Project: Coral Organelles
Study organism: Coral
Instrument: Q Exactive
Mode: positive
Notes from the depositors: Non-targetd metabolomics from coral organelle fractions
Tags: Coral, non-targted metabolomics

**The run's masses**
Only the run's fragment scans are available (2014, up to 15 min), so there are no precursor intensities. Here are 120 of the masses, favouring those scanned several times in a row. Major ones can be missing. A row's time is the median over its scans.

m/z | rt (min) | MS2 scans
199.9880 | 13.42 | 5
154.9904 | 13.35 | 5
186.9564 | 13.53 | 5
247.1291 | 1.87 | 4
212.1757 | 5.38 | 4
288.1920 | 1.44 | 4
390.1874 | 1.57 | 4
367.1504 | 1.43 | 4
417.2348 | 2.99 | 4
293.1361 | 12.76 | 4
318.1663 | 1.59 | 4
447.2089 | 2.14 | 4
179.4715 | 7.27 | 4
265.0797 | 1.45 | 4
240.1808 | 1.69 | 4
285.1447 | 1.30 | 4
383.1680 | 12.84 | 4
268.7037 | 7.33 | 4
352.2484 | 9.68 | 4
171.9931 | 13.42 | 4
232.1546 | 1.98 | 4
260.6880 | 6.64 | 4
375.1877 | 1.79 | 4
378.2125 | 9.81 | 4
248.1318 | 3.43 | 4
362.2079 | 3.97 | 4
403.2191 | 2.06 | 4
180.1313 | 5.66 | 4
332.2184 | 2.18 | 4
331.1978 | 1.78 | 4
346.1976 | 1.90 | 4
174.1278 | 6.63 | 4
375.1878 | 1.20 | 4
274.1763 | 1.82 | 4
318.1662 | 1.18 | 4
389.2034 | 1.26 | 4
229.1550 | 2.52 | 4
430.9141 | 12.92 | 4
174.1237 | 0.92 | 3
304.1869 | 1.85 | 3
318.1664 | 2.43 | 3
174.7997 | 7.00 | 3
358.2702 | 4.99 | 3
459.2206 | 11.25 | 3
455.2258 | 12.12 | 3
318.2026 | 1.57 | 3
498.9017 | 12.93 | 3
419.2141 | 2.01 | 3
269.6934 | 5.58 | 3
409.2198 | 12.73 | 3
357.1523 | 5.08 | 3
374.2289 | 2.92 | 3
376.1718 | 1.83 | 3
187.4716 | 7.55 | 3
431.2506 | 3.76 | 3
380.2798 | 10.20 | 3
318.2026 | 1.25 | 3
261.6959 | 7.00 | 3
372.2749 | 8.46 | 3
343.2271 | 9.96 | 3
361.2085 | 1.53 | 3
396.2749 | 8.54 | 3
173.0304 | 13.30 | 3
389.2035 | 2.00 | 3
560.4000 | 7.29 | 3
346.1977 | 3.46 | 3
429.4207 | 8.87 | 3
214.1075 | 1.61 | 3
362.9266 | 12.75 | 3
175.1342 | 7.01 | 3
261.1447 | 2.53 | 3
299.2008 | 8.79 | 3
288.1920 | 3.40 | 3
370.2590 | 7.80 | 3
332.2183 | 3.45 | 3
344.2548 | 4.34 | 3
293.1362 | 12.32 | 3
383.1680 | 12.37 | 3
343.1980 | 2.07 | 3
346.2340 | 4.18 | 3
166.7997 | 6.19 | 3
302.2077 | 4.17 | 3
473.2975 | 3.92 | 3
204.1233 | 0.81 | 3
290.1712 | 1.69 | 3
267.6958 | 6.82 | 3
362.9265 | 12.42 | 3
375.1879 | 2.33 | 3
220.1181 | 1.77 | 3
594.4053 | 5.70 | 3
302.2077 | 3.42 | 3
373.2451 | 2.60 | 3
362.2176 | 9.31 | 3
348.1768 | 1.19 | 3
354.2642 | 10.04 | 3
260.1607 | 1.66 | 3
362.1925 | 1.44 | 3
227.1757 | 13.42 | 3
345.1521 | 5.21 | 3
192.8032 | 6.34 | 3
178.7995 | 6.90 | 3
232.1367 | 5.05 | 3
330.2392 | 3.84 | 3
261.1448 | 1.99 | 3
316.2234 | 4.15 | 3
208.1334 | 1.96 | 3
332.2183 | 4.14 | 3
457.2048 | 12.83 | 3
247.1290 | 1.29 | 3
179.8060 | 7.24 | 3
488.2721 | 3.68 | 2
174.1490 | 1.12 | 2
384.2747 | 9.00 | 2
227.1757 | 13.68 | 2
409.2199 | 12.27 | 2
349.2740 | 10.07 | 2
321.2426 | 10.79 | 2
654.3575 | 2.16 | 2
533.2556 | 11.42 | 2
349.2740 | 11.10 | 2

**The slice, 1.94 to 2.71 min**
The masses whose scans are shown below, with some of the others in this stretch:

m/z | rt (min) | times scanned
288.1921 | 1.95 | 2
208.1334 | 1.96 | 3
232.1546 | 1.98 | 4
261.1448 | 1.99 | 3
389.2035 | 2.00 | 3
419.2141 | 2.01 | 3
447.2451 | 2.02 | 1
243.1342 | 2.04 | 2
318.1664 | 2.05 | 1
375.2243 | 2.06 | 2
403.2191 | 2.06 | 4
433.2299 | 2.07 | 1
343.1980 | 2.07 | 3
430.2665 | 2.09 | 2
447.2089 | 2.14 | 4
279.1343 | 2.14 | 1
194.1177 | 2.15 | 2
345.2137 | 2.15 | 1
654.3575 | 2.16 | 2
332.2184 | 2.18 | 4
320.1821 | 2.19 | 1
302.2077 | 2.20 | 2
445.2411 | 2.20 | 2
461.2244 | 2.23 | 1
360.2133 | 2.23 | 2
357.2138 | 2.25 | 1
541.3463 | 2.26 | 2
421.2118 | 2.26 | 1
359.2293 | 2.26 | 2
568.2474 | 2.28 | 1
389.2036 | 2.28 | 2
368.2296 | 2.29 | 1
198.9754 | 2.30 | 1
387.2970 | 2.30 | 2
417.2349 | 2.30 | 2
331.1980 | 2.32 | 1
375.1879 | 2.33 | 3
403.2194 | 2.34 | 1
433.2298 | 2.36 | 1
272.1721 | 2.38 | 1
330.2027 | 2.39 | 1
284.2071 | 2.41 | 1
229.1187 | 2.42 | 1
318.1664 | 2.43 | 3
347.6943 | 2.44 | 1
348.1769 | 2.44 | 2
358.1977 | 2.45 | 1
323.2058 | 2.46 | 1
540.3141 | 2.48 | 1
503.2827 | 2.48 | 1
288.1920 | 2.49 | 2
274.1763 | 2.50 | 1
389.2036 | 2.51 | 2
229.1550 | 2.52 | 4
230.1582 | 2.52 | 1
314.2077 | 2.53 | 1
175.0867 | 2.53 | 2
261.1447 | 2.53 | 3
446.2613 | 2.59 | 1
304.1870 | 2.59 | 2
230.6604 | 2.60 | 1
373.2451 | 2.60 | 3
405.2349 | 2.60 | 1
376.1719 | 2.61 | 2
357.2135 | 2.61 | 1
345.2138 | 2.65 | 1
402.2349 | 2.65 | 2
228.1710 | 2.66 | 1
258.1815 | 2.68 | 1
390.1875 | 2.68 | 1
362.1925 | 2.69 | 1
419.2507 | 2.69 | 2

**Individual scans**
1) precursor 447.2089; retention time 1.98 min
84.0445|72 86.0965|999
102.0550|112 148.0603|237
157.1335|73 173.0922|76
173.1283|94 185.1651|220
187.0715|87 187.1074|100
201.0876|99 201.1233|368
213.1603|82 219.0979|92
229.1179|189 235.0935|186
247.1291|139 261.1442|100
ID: C18H31N4O9+; most likely C18H30N4O9 as [M+H]+. No structure assigned. Confidence 0.98.
Annotated peaks: 84.0445: C4H6NO+; 86.0965: C5H12N+; 102.0550: C4H8NO2+; 148.0603: C5H10NO4+; 157.1335: C8H17N2O+; 173.0922: C7H13N2O3+; 173.1283: C8H17N2O2+; 185.1651: C10H21N2O+; 187.0715: C7H11N2O4+; 187.1074: C8H15N2O3+; 201.0876: C8H13N2O4+; 201.1233: C9H17N2O3+; 213.1603: C11H21N2O2+; 219.0979: C8H15N2O5+; 229.1179: C10H17N2O4+; 235.0935: C8H15N2O6+; 247.1291: C10H19N2O5+; 261.1442: C11H21N2O5+

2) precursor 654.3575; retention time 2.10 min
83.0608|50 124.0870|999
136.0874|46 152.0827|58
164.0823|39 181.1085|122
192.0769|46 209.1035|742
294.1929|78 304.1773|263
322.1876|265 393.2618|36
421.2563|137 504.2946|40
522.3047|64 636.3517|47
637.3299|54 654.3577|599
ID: C28H48N9O9+; most likely C28H47N9O9 as [M+H]+. No structure assigned. Confidence 0.97. Class: Carboxylic acids and derivatives.
Annotated peaks: 83.0608: C4H7N2+; 124.0870: C6H10N3+; 136.0874: C7H10N3+; 152.0827: C7H10N3O+; 181.1085: C8H13N4O+; 192.0769: C9H10N3O2+; 209.1035: C9H13N4O2+; 294.1929: C14H24N5O2+; 304.1773: C15H22N5O2+; 322.1876: C15H24N5O3+; 421.2563: C20H33N6O4+; 522.3047: C24H40N7O6+; 637.3299: C28H45N8O9+; 654.3577: C28H48N9O9+ precursor

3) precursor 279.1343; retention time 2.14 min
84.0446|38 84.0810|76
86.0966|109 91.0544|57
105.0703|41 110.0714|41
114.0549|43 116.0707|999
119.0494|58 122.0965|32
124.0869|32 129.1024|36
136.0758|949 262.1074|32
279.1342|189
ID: Putatively tyrosyl-proline (C14H18N2O4, [M+H]+): O=C(C(N)Cc1ccc(O)cc1)N1CCCC1C(=O)O. Class: Carboxylic acids and derivatives.
Annotated peaks: 84.0446: C4H6NO+; 84.0810: C5H10N+; 86.0966: C5H12N+; 91.0544: C7H7+ benzyl/tropylium; 114.0549: C5H8NO2+; 116.0707: C5H10NO2+; 119.0494: C8H7O+; 136.0758: C8H10NO+ tyrosine immonium; 262.1074: C14H16NO4+; 279.1342: C14H19N2O4+ precursor

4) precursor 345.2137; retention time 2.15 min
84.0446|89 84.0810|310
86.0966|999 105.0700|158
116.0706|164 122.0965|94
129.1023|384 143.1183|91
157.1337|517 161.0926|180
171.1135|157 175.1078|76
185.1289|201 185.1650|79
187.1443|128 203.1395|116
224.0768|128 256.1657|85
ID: C15H29N4O5+; most likely C15H28N4O5 as [M+H]+. No structure assigned. Confidence 0.84.
Annotated peaks: 84.0446: C4H6NO+; 84.0810: C5H10N+; 86.0966: C5H12N+; 105.0700: C8H9+; 116.0706: C5H10NO2+; 122.0965: C8H12N+; 129.1023: C6H13N2O+; 143.1183: C7H15N2O+; 157.1337: C8H17N2O+; 161.0926: C6H13N2O3+; 171.1135: C8H15N2O2+; 175.1078: C7H15N2O3+; 185.1289: C9H17N2O2+; 185.1650: C10H21N2O+; 187.1443: C9H19N2O2+; 203.1395: C9H19N2O3+; 256.1657: C12H22N3O3+

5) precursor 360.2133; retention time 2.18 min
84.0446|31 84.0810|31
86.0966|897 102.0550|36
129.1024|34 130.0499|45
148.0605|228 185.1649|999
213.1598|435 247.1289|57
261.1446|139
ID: C16H30N3O6+; most likely C16H29N3O6 as [M+H]+. No structure assigned. Confidence 1.00. Class: Polypeptides.
Annotated peaks: 86.0966: C5H12N+; 130.0499: C5H8NO3+; 148.0605: C5H10NO4+; 185.1649: C10H21N2O+; 213.1598: C11H21N2O2+; 247.1289: C10H19N2O5+; 261.1446: C11H21N2O5+
Structure candidates for C16H29N3O6 [M+H]+, most likely first: 0.18 Leu-Val-Glu, CC(C)CC(N)C(=O)NC(C(=O)NC(CCC(=O)O)C(=O)O)C(C)C; 0.09 Ile-Val-Glu, CCC(C)C(N)C(=O)NC(C(=O)NC(CCC(=O)O)C(=O)O)C(C)C; 0.04 Val-Leu-Glu, CC(C)CC(NC(=O)C(N)C(C)C)C(=O)NC(CCC(=O)O)C(=O)O; 0.69 none of these

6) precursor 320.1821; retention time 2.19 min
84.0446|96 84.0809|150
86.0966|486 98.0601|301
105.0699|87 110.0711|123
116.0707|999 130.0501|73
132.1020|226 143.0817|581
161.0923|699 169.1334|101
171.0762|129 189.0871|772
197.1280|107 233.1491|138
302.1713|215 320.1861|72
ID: C13H26N3O6+; most likely C13H25N3O6 as [M+H]+. No structure assigned. Confidence 0.97. Class: Carboxylic acids and derivatives.
Annotated peaks: 84.0446: C4H6NO+; 84.0809: C5H10N+; 86.0966: C5H12N+; 98.0601: C5H8NO+; 105.0699: C8H9+; 110.0711: C5H8N3+; 116.0707: C5H10NO2+; 130.0501: C5H8NO3+; 132.1020: C6H14NO2+; 143.0817: C6H11N2O2+; 161.0923: C6H13N2O3+; 169.1334: C9H17N2O+; 171.0762: C7H11N2O3+; 189.0871: C7H13N2O4+; 197.1280: C10H17N2O2+; 233.1491: C10H21N2O4+; 302.1713: C13H24N3O5+
Structure candidates for C13H25N3O6 [M+H]+, most likely first: 0.11 Ser-Thr-Ile, CCC(C)C(NC(=O)C(NC(=O)C(N)CO)C(C)O)C(=O)O; 0.10 Ser-Thr-Leu, CC(C)CC(NC(=O)C(NC(=O)C(N)CO)C(C)O)C(=O)O; 0.79 none of these

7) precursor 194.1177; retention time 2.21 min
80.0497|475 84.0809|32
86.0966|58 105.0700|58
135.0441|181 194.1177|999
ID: Ion formula C11H16NO2+; adduct and structure open. Confidence 1.00.
Annotated peaks: 80.0497: C5H6N+; 84.0809: C5H10N+; 86.0966: C5H12N+; 105.0700: C8H9+; 135.0441: C8H7O2+; 194.1177: C11H16NO2+ precursor

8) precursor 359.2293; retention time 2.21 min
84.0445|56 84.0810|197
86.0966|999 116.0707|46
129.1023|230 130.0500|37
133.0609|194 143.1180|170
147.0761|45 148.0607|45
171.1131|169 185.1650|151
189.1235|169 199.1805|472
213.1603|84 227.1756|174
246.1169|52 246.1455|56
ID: C16H31N4O5+; most likely C16H30N4O5 as [M+H]+. No structure assigned. Confidence 0.99. Class: Polypeptides.
Annotated peaks: 84.0445: C4H6NO+; 84.0810: C5H10N+; 86.0966: C5H12N+; 116.0707: C5H10NO2+; 129.1023: C6H13N2O+; 133.0609: C4H9N2O3+; 143.1180: C7H15N2O+; 147.0761: C5H11N2O3+; 148.0607: C5H10NO4+; 171.1131: C8H15N2O2+; 185.1650: C10H21N2O+; 189.1235: C8H17N2O3+; 199.1805: C11H23N2O+; 213.1603: C11H21N2O2+; 227.1756: C12H23N2O2+; 246.1455: C10H20N3O4+

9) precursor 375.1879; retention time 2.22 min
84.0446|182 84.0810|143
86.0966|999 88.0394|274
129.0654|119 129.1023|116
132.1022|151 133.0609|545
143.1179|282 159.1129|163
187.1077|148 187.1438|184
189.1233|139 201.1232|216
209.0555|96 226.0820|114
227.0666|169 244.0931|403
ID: [M+H]+ of C15H26N4O7; a weak lead is Asp-Gln-Ile, CCC(C)C(NC(=O)C(CCC(N)=O)NC(=O)C(N)CC(=O)O)C(=O)O or something close to it. Confidence 0.51.
Annotated peaks: 84.0446: C4H6NO+; 84.0810: C5H10N+; 86.0966: C5H12N+; 88.0394: C3H6NO2+; 129.0654: C5H9N2O2+; 129.1023: C6H13N2O+; 132.1022: C6H14NO2+; 133.0609: C4H9N2O3+; 143.1179: C7H15N2O+; 159.1129: C7H15N2O2+; 187.1077: C8H15N2O3+; 187.1438: C9H19N2O2+; 189.1233: C8H17N2O3+; 201.1232: C9H17N2O3+; 226.0820: C9H12N3O4+; 227.0666: C9H11N2O5+; 244.0931: C9H14N3O5+

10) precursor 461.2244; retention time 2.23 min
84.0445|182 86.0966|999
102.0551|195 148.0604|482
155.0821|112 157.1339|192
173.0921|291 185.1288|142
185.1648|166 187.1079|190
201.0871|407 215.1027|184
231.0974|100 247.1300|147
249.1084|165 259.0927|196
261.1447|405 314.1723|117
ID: C19H33N4O9+; most likely C19H32N4O9 as [M+H]+. No structure assigned. Confidence 0.98. Class: Polypeptides.
Annotated peaks: 84.0445: C4H6NO+; 86.0966: C5H12N+; 102.0551: C4H8NO2+; 148.0604: C5H10NO4+; 155.0821: C7H11N2O2+; 157.1339: C8H17N2O+; 173.0921: C7H13N2O3+; 185.1288: C9H17N2O2+; 185.1648: C10H21N2O+; 187.1079: C8H15N2O3+; 201.0871: C8H13N2O4+; 215.1027: C9H15N2O4+; 231.0974: C9H15N2O5+; 249.1084: C9H17N2O6+; 259.0927: C10H15N2O6+; 261.1447: C11H21N2O5+; 314.1723: C16H26O6+•

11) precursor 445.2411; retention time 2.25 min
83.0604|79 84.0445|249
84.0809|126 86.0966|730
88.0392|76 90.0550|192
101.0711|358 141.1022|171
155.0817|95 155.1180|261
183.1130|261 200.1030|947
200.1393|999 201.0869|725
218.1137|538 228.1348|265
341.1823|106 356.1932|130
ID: C18H33N6O7+; most likely C18H32N6O7 as [M+H]+. No structure assigned. Confidence 0.99. Class: Polypeptides.
Annotated peaks: 83.0604: C4H7N2+; 84.0445: C4H6NO+; 84.0809: C5H10N+; 86.0966: C5H12N+; 88.0392: C3H6NO2+; 90.0550: C3H8NO2+; 101.0711: C4H9N2O+; 141.1022: C7H13N2O+; 155.0817: C7H11N2O2+; 155.1180: C8H15N2O+; 183.1130: C9H15N2O2+; 200.1030: C8H14N3O3+; 200.1393: C9H18N3O2+; 201.0869: C8H13N2O4+; 218.1137: C8H16N3O4+; 228.1348: C10H18N3O3+; 341.1823: C15H25N4O5+; 356.1932: C15H26N5O5+

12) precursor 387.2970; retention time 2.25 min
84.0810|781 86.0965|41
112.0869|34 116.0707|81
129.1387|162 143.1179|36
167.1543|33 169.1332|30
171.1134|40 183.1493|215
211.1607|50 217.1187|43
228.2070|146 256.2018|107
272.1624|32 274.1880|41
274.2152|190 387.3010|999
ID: Fragments with one fitting formula: 171.1134 C8H15N2O2+, 129.1387 C7H17N2+, 116.0707 C5H10NO2+, 86.0965 C5H12N+, 84.0810 C5H10N+. Often a marker: 84.0810 (lysine or pipecolate immonium); isomers are possible. Ranked ion formulas (unconfirmed): C19H39N4O4+ 0.46.

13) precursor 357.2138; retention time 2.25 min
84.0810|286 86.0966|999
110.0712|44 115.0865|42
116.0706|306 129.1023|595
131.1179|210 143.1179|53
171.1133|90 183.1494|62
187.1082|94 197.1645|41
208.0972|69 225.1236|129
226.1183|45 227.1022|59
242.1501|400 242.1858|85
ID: C16H29N4O5+; most likely C16H28N4O5 as [M+H]+. No structure assigned. Confidence 0.93.
Annotated peaks: 84.0810: C5H10N+; 86.0966: C5H12N+; 110.0712: C5H8N3+; 115.0865: C5H11N2O+; 116.0706: C5H10NO2+; 129.1023: C6H13N2O+; 131.1179: C6H15N2O+; 143.1179: C7H15N2O+; 171.1133: C8H15N2O2+; 183.1494: C10H19N2O+; 187.1082: C8H15N2O3+; 197.1645: C11H21N2O+; 208.0972: C11H14NO3+; 225.1236: C11H17N2O3+; 226.1183: C10H16N3O3+; 227.1022: C10H15N2O4+; 242.1501: C11H20N3O3+; 242.1858: C12H24N3O2+
Structure candidates for C16H28N4O5 [M+H]+, most likely first: 0.29 Ile-Gln-Pro, CCC(C)C(N)C(=O)NC(CCC(N)=O)C(=O)N1CCCC1C(=O)O; 0.06 Leu-Gln-Pro, CC(C)CC(N)C(=O)NC(CCC(N)=O)C(=O)N1CCCC1C(=O)O; 0.65 none of these

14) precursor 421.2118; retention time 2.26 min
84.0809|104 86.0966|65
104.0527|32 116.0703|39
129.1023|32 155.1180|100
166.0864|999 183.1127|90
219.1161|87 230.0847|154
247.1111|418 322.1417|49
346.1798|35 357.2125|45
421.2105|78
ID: Fragments with one fitting formula: 166.0864 C9H12NO2+, 155.1180 C8H15N2O+, 86.0966 C5H12N+, 84.0809 C5H10N+. Ranked ion formulas (unconfirmed): C17H33N4O6S+ 0.32.

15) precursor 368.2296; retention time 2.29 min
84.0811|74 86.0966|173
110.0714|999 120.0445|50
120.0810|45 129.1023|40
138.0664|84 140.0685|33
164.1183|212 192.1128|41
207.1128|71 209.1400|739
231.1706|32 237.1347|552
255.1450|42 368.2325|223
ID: C17H30N5O4+; most likely C17H29N5O4 as [M+H]+. No structure assigned. Confidence 0.97.
Annotated peaks: 84.0811: C5H10N+; 86.0966: C5H12N+; 110.0714: C5H8N3+; 120.0445: C7H6NO+; 120.0810: C8H10N+; 129.1023: C6H13N2O+; 138.0664: C6H8N3O+; 164.1183: C9H14N3+; 192.1128: C10H14N3O+; 207.1128: C11H15N2O2+; 209.1400: C10H17N4O+; 237.1347: C11H17N4O2+; 255.1450: C11H19N4O3+; 368.2325: C17H30N5O4+ precursor
Structure candidates for C17H29N5O4 [M+H]+, most likely first: 0.17 CCC(C)C(NC(=O)C(NC(=O)C(N)Cc1cnc[nH]1)C(C)C)C(=O)O; 0.06 CC(C)CC(NC(=O)C(NC(=O)C(N)Cc1cnc[nH]1)C(C)C)C(=O)O; 0.77 none of these

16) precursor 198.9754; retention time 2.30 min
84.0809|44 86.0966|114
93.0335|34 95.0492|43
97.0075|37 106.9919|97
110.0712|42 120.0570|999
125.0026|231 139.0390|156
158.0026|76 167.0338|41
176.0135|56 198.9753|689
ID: No confident match or formula.

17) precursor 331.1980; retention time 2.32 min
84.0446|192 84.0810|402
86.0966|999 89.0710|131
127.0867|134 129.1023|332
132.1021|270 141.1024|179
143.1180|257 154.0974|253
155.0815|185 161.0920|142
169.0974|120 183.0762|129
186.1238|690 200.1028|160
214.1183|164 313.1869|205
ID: C14H27N4O5+; most likely C14H26N4O5 as [M+H]+. No structure assigned. Confidence 0.98.
Annotated peaks: 84.0446: C4H6NO+; 84.0810: C5H10N+; 86.0966: C5H12N+; 89.0710: C3H9N2O+; 127.0867: C6H11N2O+; 129.1023: C6H13N2O+; 132.1021: C6H14NO2+; 141.1024: C7H13N2O+; 143.1180: C7H15N2O+; 154.0974: C7H12N3O+; 155.0815: C7H11N2O2+; 161.0920: C6H13N2O3+; 169.0974: C8H13N2O2+; 183.0762: C8H11N2O3+; 186.1238: C8H16N3O2+; 200.1028: C8H14N3O3+; 214.1183: C9H16N3O3+; 313.1869: C14H25N4O4+

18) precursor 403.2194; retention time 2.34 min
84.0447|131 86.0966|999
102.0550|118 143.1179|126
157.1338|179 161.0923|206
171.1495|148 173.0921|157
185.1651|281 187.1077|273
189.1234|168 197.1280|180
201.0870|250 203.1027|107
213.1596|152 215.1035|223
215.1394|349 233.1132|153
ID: C17H31N4O7+; most likely C17H30N4O7 as [M+H]+. No structure assigned. Confidence 0.92. Class: Polypeptides.
Annotated peaks: 84.0447: C4H6NO+; 86.0966: C5H12N+; 102.0550: C4H8NO2+; 143.1179: C7H15N2O+; 157.1338: C8H17N2O+; 161.0923: C6H13N2O3+; 171.1495: C9H19N2O+; 173.0921: C7H13N2O3+; 185.1651: C10H21N2O+; 187.1077: C8H15N2O3+; 189.1234: C8H17N2O3+; 197.1280: C10H17N2O2+; 201.0870: C8H13N2O4+; 203.1027: C8H15N2O4+; 213.1596: C11H21N2O2+; 215.1035: C9H15N2O4+; 215.1394: C10H19N2O3+; 233.1132: C9H17N2O5+

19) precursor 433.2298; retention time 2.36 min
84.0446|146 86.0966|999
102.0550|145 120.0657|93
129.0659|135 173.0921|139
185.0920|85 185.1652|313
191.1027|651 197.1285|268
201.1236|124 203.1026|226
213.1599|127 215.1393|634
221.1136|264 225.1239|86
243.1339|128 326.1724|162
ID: C18H33N4O8+; most likely C18H32N4O8 as [M+H]+. No structure assigned. Confidence 0.91.
Annotated peaks: 84.0446: C4H6NO+; 86.0966: C5H12N+; 102.0550: C4H8NO2+; 120.0657: C4H10NO3+; 129.0659: C5H9N2O2+; 173.0921: C7H13N2O3+; 185.0920: C8H13N2O3+; 185.1652: C10H21N2O+; 191.1027: C7H15N2O4+; 197.1285: C10H17N2O2+; 201.1236: C9H17N2O3+; 203.1026: C8H15N2O4+; 213.1599: C11H21N2O2+; 215.1393: C10H19N2O3+; 221.1136: C8H17N2O5+; 225.1239: C11H17N2O3+; 243.1339: C11H19N2O4+

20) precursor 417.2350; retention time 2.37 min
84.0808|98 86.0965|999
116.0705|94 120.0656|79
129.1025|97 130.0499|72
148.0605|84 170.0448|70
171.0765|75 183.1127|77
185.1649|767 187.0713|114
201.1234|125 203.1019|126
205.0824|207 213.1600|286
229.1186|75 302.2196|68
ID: C18H33N4O7+; most likely C18H32N4O7 as [M+H]+. No structure assigned. Confidence 0.94. Class: Polypeptides.
Annotated peaks: 84.0808: C5H10N+; 86.0965: C5H12N+; 116.0705: C5H10NO2+; 120.0656: C4H10NO3+; 129.1025: C6H13N2O+; 130.0499: C5H8NO3+; 148.0605: C5H10NO4+; 170.0448: C7H8NO4+; 171.0765: C7H11N2O3+; 183.1127: C9H15N2O2+; 185.1649: C10H21N2O+; 187.0713: C7H11N2O4+; 201.1234: C9H17N2O3+; 203.1019: C8H15N2O4+; 205.0824: C7H13N2O5+; 213.1600: C11H21N2O2+; 229.1186: C10H17N2O4+

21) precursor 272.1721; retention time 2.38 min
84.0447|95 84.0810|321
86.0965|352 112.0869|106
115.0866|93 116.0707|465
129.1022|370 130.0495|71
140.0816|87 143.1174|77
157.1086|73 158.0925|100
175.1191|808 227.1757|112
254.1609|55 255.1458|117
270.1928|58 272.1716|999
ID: [M+H]+ of C11H21N5O3; a weak lead is Prolylarginine, N=C(N)NCCCC(NC(=O)C1CCCN1)C(=O)O or something close to it. Confidence 0.50. Class: Carboxylic acids and derivatives.
Annotated peaks: 84.0447: C4H6NO+; 84.0810: C5H10N+; 86.0965: C5H12N+; 112.0869: C5H10N3+; 115.0866: C5H11N2O+; 116.0707: C5H10NO2+; 129.1022: C6H13N2O+; 130.0495: C5H8NO3+; 140.0816: C6H10N3O+; 143.1174: C7H15N2O+; 157.1086: C6H13N4O+; 158.0925: C6H12N3O2+; 175.1191: C6H15N4O2+; 254.1609: C11H20N5O2+; 255.1458: C11H19N4O3+; 272.1716: C11H22N5O3+ precursor

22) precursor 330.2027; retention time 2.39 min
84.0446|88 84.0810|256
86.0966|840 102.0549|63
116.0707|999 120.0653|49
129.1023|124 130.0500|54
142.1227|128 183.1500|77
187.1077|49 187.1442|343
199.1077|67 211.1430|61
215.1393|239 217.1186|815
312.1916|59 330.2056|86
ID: [M+H]+ of C15H27N3O5; a weak lead is Ile-Thr-Pro, CCC(C)C(N)C(=O)NC(C(=O)N1CCCC1C(=O)O)C(C)O or something close to it. Confidence 0.53. Class: Carboxylic acids and derivatives.
Annotated peaks: 84.0446: C4H6NO+; 84.0810: C5H10N+; 86.0966: C5H12N+; 102.0549: C4H8NO2+; 116.0707: C5H10NO2+; 120.0653: C4H10NO3+; 129.1023: C6H13N2O+; 130.0500: C5H8NO3+; 142.1227: C8H16NO+; 183.1500: C10H19N2O+; 187.1077: C8H15N2O3+; 187.1442: C9H19N2O2+; 199.1077: C9H15N2O3+; 215.1393: C10H19N2O3+; 217.1186: C9H17N2O4+; 312.1916: C15H26N3O4+; 330.2056: C15H28N3O5+ precursor
Structure candidates for C15H27N3O5 [M+H]+, most likely first: 0.25 Ile-Thr-Pro, CCC(C)C(N)C(=O)NC(C(=O)N1CCCC1C(=O)O)C(C)O; 0.13 Leu-Thr-Pro, CC(C)CC(N)C(=O)NC(C(=O)N1CCCC1C(=O)O)C(C)O; 0.62 none of these

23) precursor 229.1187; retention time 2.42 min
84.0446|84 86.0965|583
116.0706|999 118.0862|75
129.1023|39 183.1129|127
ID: C10H17N2O4+; most likely C10H16N2O4 as [M+H]+. No structure assigned. Confidence 0.88. Class: Carboxylic acids and derivatives.
Annotated peaks: 84.0446: C4H6NO+; 86.0965: C5H12N+; 116.0706: C5H10NO2+; 118.0862: C5H12NO2+; 183.1129: C9H15N2O2+
Structure candidates for C10H16N2O4 [M+H]+, most likely first: 0.24 Pyroglutamylvaline, CC(C)C(NC(=O)C1CCC(=O)N1)C(=O)O; 0.03 Hydroxyprolyl-Proline, O=C(O)C1CCCN1C(=O)C1CC(O)CN1; 0.03 CC(C)C(N)C(=O)N1C(=O)CCC1C(=O)O; 0.70 none of these

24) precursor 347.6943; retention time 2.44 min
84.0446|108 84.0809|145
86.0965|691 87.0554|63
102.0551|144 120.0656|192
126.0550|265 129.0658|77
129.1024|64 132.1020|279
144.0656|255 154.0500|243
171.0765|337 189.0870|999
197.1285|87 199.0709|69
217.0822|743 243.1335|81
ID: Fragments with one fitting formula: 144.0656 C6H10NO3+, 132.1020 C6H14NO2+, 129.1024 C6H13N2O+, 129.0658 C5H9N2O2+, 126.0550 C6H8NO2+, 120.0656 C4H10NO3+, 102.0551 C4H8NO2+, 87.0554 C3H7N2O+, 86.0965 C5H12N+, 84.0809 C5H10N+, 84.0446 C4H6NO+. Often a marker: 86.0965 (leucine or isoleucine immonium); isomers are possible.

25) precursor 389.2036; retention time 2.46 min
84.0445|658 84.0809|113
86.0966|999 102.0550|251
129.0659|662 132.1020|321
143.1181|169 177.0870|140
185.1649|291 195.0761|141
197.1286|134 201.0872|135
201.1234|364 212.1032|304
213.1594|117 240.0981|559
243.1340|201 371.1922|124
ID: C16H29N4O7+; most likely C16H28N4O7 as [M+H]+. No structure assigned. Confidence 0.94.
Annotated peaks: 84.0445: C4H6NO+; 84.0809: C5H10N+; 86.0966: C5H12N+; 102.0550: C4H8NO2+; 129.0659: C5H9N2O2+; 132.1020: C6H14NO2+; 143.1181: C7H15N2O+; 177.0870: C6H13N2O4+; 185.1649: C10H21N2O+; 195.0761: C9H11N2O3+; 197.1286: C10H17N2O2+; 201.0872: C8H13N2O4+; 201.1234: C9H17N2O3+; 212.1032: C9H14N3O3+; 213.1594: C11H21N2O2+; 240.0981: C10H14N3O4+; 243.1340: C11H19N2O4+; 371.1922: C16H27N4O6+
Structure candidates for C16H28N4O7 [M+H]+, most likely first: 0.06 Gln-Glu-Ile, CCC(C)C(NC(=O)C(CCC(=O)O)NC(=O)C(N)CCC(N)=O)C(=O)O; 0.04 Glu-Gln-Ile, CCC(C)C(NC(=O)C(CCC(N)=O)NC(=O)C(N)CCC(=O)O)C(=O)O; 0.90 none of these

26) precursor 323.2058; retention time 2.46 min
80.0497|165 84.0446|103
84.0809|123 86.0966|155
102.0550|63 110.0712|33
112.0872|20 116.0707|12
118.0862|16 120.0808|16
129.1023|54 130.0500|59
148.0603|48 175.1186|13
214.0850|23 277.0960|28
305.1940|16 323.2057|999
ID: Fragments with one fitting formula: 130.0500 C5H8NO3+, 129.1023 C6H13N2O+, 120.0808 C8H10N+, 118.0862 C5H12NO2+, 116.0707 C5H10NO2+, 112.0872 C5H10N3+, 110.0712 C5H8N3+, 102.0550 C4H8NO2+, 86.0966 C5H12N+, 84.0809 C5H10N+, 84.0446 C4H6NO+, 80.0497 C5H6N+. Often a marker: 110.0712 (histidine immonium), 86.0966 (leucine or isoleucine immonium), 84.0809 (lysine or pipecolate immonium); isomers are possible. Ranked ion formulas (unconfirmed): C14H28N4NaO3+ 0.11.

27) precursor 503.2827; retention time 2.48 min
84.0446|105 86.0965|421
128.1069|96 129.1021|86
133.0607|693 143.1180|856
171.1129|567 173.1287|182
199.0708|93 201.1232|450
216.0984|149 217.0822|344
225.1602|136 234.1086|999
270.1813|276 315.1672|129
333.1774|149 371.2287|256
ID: C21H39N6O8+; most likely C21H38N6O8 as [M+H]+. No structure assigned. Confidence 1.00.
Annotated peaks: 84.0446: C4H6NO+; 86.0965: C5H12N+; 128.1069: C7H14NO+; 129.1021: C6H13N2O+; 133.0607: C4H9N2O3+; 143.1180: C7H15N2O+; 171.1129: C8H15N2O2+; 173.1287: C8H17N2O2+; 199.0708: C8H11N2O4+; 201.1232: C9H17N2O3+; 216.0984: C8H14N3O4+; 217.0822: C8H13N2O5+; 225.1602: C12H21N2O2+; 234.1086: C8H16N3O5+; 270.1813: C13H24N3O3+; 315.1672: C13H23N4O5+; 333.1774: C13H25N4O6+; 371.2287: C17H31N4O5+

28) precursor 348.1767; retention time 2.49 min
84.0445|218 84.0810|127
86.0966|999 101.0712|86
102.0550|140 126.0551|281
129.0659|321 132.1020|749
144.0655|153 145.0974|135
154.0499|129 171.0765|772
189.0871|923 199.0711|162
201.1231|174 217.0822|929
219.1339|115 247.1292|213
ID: C14H26N3O7+; most likely C14H25N3O7 as [M+H]+. No structure assigned. Confidence 0.96.
Annotated peaks: 84.0445: C4H6NO+; 84.0810: C5H10N+; 86.0966: C5H12N+; 101.0712: C4H9N2O+; 102.0550: C4H8NO2+; 126.0551: C6H8NO2+; 129.0659: C5H9N2O2+; 132.1020: C6H14NO2+; 144.0655: C6H10NO3+; 145.0974: C6H13N2O2+; 154.0499: C7H8NO3+; 171.0765: C7H11N2O3+; 189.0871: C7H13N2O4+; 199.0711: C8H11N2O4+; 201.1231: C9H17N2O3+; 217.0822: C8H13N2O5+; 219.1339: C9H19N2O4+; 247.1292: C10H19N2O5+

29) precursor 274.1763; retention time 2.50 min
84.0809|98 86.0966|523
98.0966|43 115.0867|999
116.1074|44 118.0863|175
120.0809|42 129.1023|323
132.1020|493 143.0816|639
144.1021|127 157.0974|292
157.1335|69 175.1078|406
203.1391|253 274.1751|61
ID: C12H24N3O4+; most likely C12H23N3O4 as [M+H]+. No structure assigned. Confidence 0.95.
Annotated peaks: 84.0809: C5H10N+; 86.0966: C5H12N+; 98.0966: C6H12N+; 115.0867: C5H11N2O+; 116.1074: C6H14NO+; 118.0863: C5H12NO2+; 120.0809: C8H10N+; 129.1023: C6H13N2O+; 132.1020: C6H14NO2+; 143.0816: C6H11N2O2+; 144.1021: C7H14NO2+; 157.0974: C7H13N2O2+; 157.1335: C8H17N2O+; 175.1078: C7H15N2O3+; 203.1391: C9H19N2O3+; 274.1751: C12H24N3O4+ precursor
Structure candidates for C12H23N3O4 [M+H]+, most likely first: 0.19 Ala-Ala-Leu, CC(C)CC(NC(=O)C(C)NC(=O)C(C)N)C(=O)O; 0.14 Ala-Ala-Ile, CCC(C)C(NC(=O)C(C)NC(=O)C(C)N)C(=O)O; 0.67 none of these

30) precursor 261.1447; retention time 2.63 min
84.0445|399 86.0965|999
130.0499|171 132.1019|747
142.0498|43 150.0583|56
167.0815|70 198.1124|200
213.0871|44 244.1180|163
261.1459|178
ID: Ion formula C11H21N2O5+; adduct and structure open. Confidence 1.00. Class: Carboxylic acids and derivatives. May be an in-source fragment.
Annotated peaks: 84.0445: C4H6NO+; 86.0965: C5H12N+; 130.0499: C5H8NO3+; 132.1019: C6H14NO2+; 142.0498: C6H8NO3+; 167.0815: C8H11N2O2+; 198.1124: C10H16NO3+; 213.0871: C9H13N2O4+; 244.1180: C11H18NO5+; 261.1459: C11H21N2O5+ precursor

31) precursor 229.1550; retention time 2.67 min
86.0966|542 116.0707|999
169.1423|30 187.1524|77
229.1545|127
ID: [M+H]+ of C11H20N2O3; a weak lead is H-Ile-Pro-OH, CCC(C)C(N)C(=O)N1CCCC1C(=O)O or something close to it. Confidence 0.51. Class: Carboxylic acids and derivatives.
Annotated peaks: 86.0966: C5H12N+; 116.0707: C5H10NO2+; 229.1545: C11H21N2O3+ precursor
Structure candidates for C11H20N2O3 [M+H]+, most likely first: 0.18 H-Ile-Pro-OH, CCC(C)C(N)C(=O)N1CCCC1C(=O)O; 0.14 Leucylproline, CC(C)CC(N)C(=O)N1CCCC1C(=O)O; 0.68 none of these

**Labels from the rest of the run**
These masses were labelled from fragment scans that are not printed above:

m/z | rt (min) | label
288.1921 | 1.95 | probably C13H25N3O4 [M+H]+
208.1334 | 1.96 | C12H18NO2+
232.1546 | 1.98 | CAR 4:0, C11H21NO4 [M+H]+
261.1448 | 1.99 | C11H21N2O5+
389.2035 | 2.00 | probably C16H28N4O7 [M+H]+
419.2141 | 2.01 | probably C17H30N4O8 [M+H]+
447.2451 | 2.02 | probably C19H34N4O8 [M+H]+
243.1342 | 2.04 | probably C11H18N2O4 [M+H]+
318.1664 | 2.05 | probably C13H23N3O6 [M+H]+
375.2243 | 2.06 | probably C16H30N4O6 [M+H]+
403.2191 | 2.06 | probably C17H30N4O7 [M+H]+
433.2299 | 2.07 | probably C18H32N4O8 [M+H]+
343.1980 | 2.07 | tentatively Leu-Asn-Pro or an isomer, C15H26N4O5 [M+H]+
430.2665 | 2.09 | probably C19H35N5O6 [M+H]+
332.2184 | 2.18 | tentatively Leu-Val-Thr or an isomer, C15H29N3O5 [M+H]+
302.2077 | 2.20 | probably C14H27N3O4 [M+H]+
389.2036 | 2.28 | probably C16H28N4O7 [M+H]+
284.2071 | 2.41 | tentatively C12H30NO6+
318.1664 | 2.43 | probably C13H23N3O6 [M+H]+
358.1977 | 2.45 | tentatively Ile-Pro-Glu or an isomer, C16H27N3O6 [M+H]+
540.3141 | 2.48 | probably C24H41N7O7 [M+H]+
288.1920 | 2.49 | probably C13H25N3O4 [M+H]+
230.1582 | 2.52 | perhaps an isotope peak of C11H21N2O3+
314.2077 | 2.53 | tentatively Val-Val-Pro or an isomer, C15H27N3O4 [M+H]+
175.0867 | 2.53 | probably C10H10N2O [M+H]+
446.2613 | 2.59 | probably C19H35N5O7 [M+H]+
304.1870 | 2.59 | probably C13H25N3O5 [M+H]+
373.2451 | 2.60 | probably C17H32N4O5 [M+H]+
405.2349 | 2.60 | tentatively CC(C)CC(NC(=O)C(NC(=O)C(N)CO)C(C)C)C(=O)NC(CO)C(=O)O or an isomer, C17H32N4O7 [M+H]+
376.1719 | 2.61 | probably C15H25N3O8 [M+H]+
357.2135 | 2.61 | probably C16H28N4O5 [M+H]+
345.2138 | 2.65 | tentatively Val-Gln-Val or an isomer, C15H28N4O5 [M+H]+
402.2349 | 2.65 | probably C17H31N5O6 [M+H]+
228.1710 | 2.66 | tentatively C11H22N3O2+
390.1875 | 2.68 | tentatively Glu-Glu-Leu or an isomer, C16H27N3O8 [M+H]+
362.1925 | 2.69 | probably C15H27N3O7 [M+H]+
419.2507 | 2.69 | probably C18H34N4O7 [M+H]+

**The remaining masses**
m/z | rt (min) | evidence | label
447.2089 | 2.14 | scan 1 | probably C18H30N4O9 [M+H]+
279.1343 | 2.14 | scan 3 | putatively tyrosyl-proline, C14H18N2O4 [M+H]+
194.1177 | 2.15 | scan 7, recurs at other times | C11H16NO2+ (perhaps background, or a peak's tail)
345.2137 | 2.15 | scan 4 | probably C15H28N4O5 [M+H]+
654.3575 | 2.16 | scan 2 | probably C28H47N9O9 [M+H]+
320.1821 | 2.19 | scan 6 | probably C13H25N3O6 [M+H]+
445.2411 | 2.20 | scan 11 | probably C18H32N6O7 [M+H]+
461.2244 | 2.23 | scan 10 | probably C19H32N4O9 [M+H]+
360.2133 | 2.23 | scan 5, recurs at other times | probably C16H29N3O6 [M+H]+ (perhaps background, or a peak's tail)
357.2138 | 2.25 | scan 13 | probably C16H28N4O5 [M+H]+
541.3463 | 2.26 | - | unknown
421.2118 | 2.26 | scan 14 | unknown
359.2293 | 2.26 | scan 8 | probably C16H30N4O5 [M+H]+
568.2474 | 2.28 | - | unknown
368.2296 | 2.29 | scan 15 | probably C17H29N5O4 [M+H]+
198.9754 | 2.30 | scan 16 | unknown
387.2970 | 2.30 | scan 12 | unknown
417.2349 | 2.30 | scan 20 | probably C18H32N4O7 [M+H]+
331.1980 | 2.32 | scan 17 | probably C14H26N4O5 [M+H]+
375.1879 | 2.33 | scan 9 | tentatively Asp-Gln-Ile or an isomer, C15H26N4O7 [M+H]+
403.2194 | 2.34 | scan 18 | probably C17H30N4O7 [M+H]+
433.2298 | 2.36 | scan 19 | probably C18H32N4O8 [M+H]+
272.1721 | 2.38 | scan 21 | tentatively Prolylarginine or an isomer, C11H21N5O3 [M+H]+
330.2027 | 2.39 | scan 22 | tentatively Ile-Thr-Pro or an isomer, C15H27N3O5 [M+H]+
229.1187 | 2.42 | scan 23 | probably C10H16N2O4 [M+H]+
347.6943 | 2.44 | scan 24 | unknown
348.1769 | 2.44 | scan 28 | probably C14H25N3O7 [M+H]+
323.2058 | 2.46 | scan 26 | unknown
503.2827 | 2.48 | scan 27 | probably C21H38N6O8 [M+H]+
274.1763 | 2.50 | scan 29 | probably C12H23N3O4 [M+H]+
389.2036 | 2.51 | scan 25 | probably C16H28N4O7 [M+H]+
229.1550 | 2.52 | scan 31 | tentatively H-Ile-Pro-OH or an isomer, C11H20N2O3 [M+H]+
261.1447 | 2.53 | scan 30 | C11H21N2O5+
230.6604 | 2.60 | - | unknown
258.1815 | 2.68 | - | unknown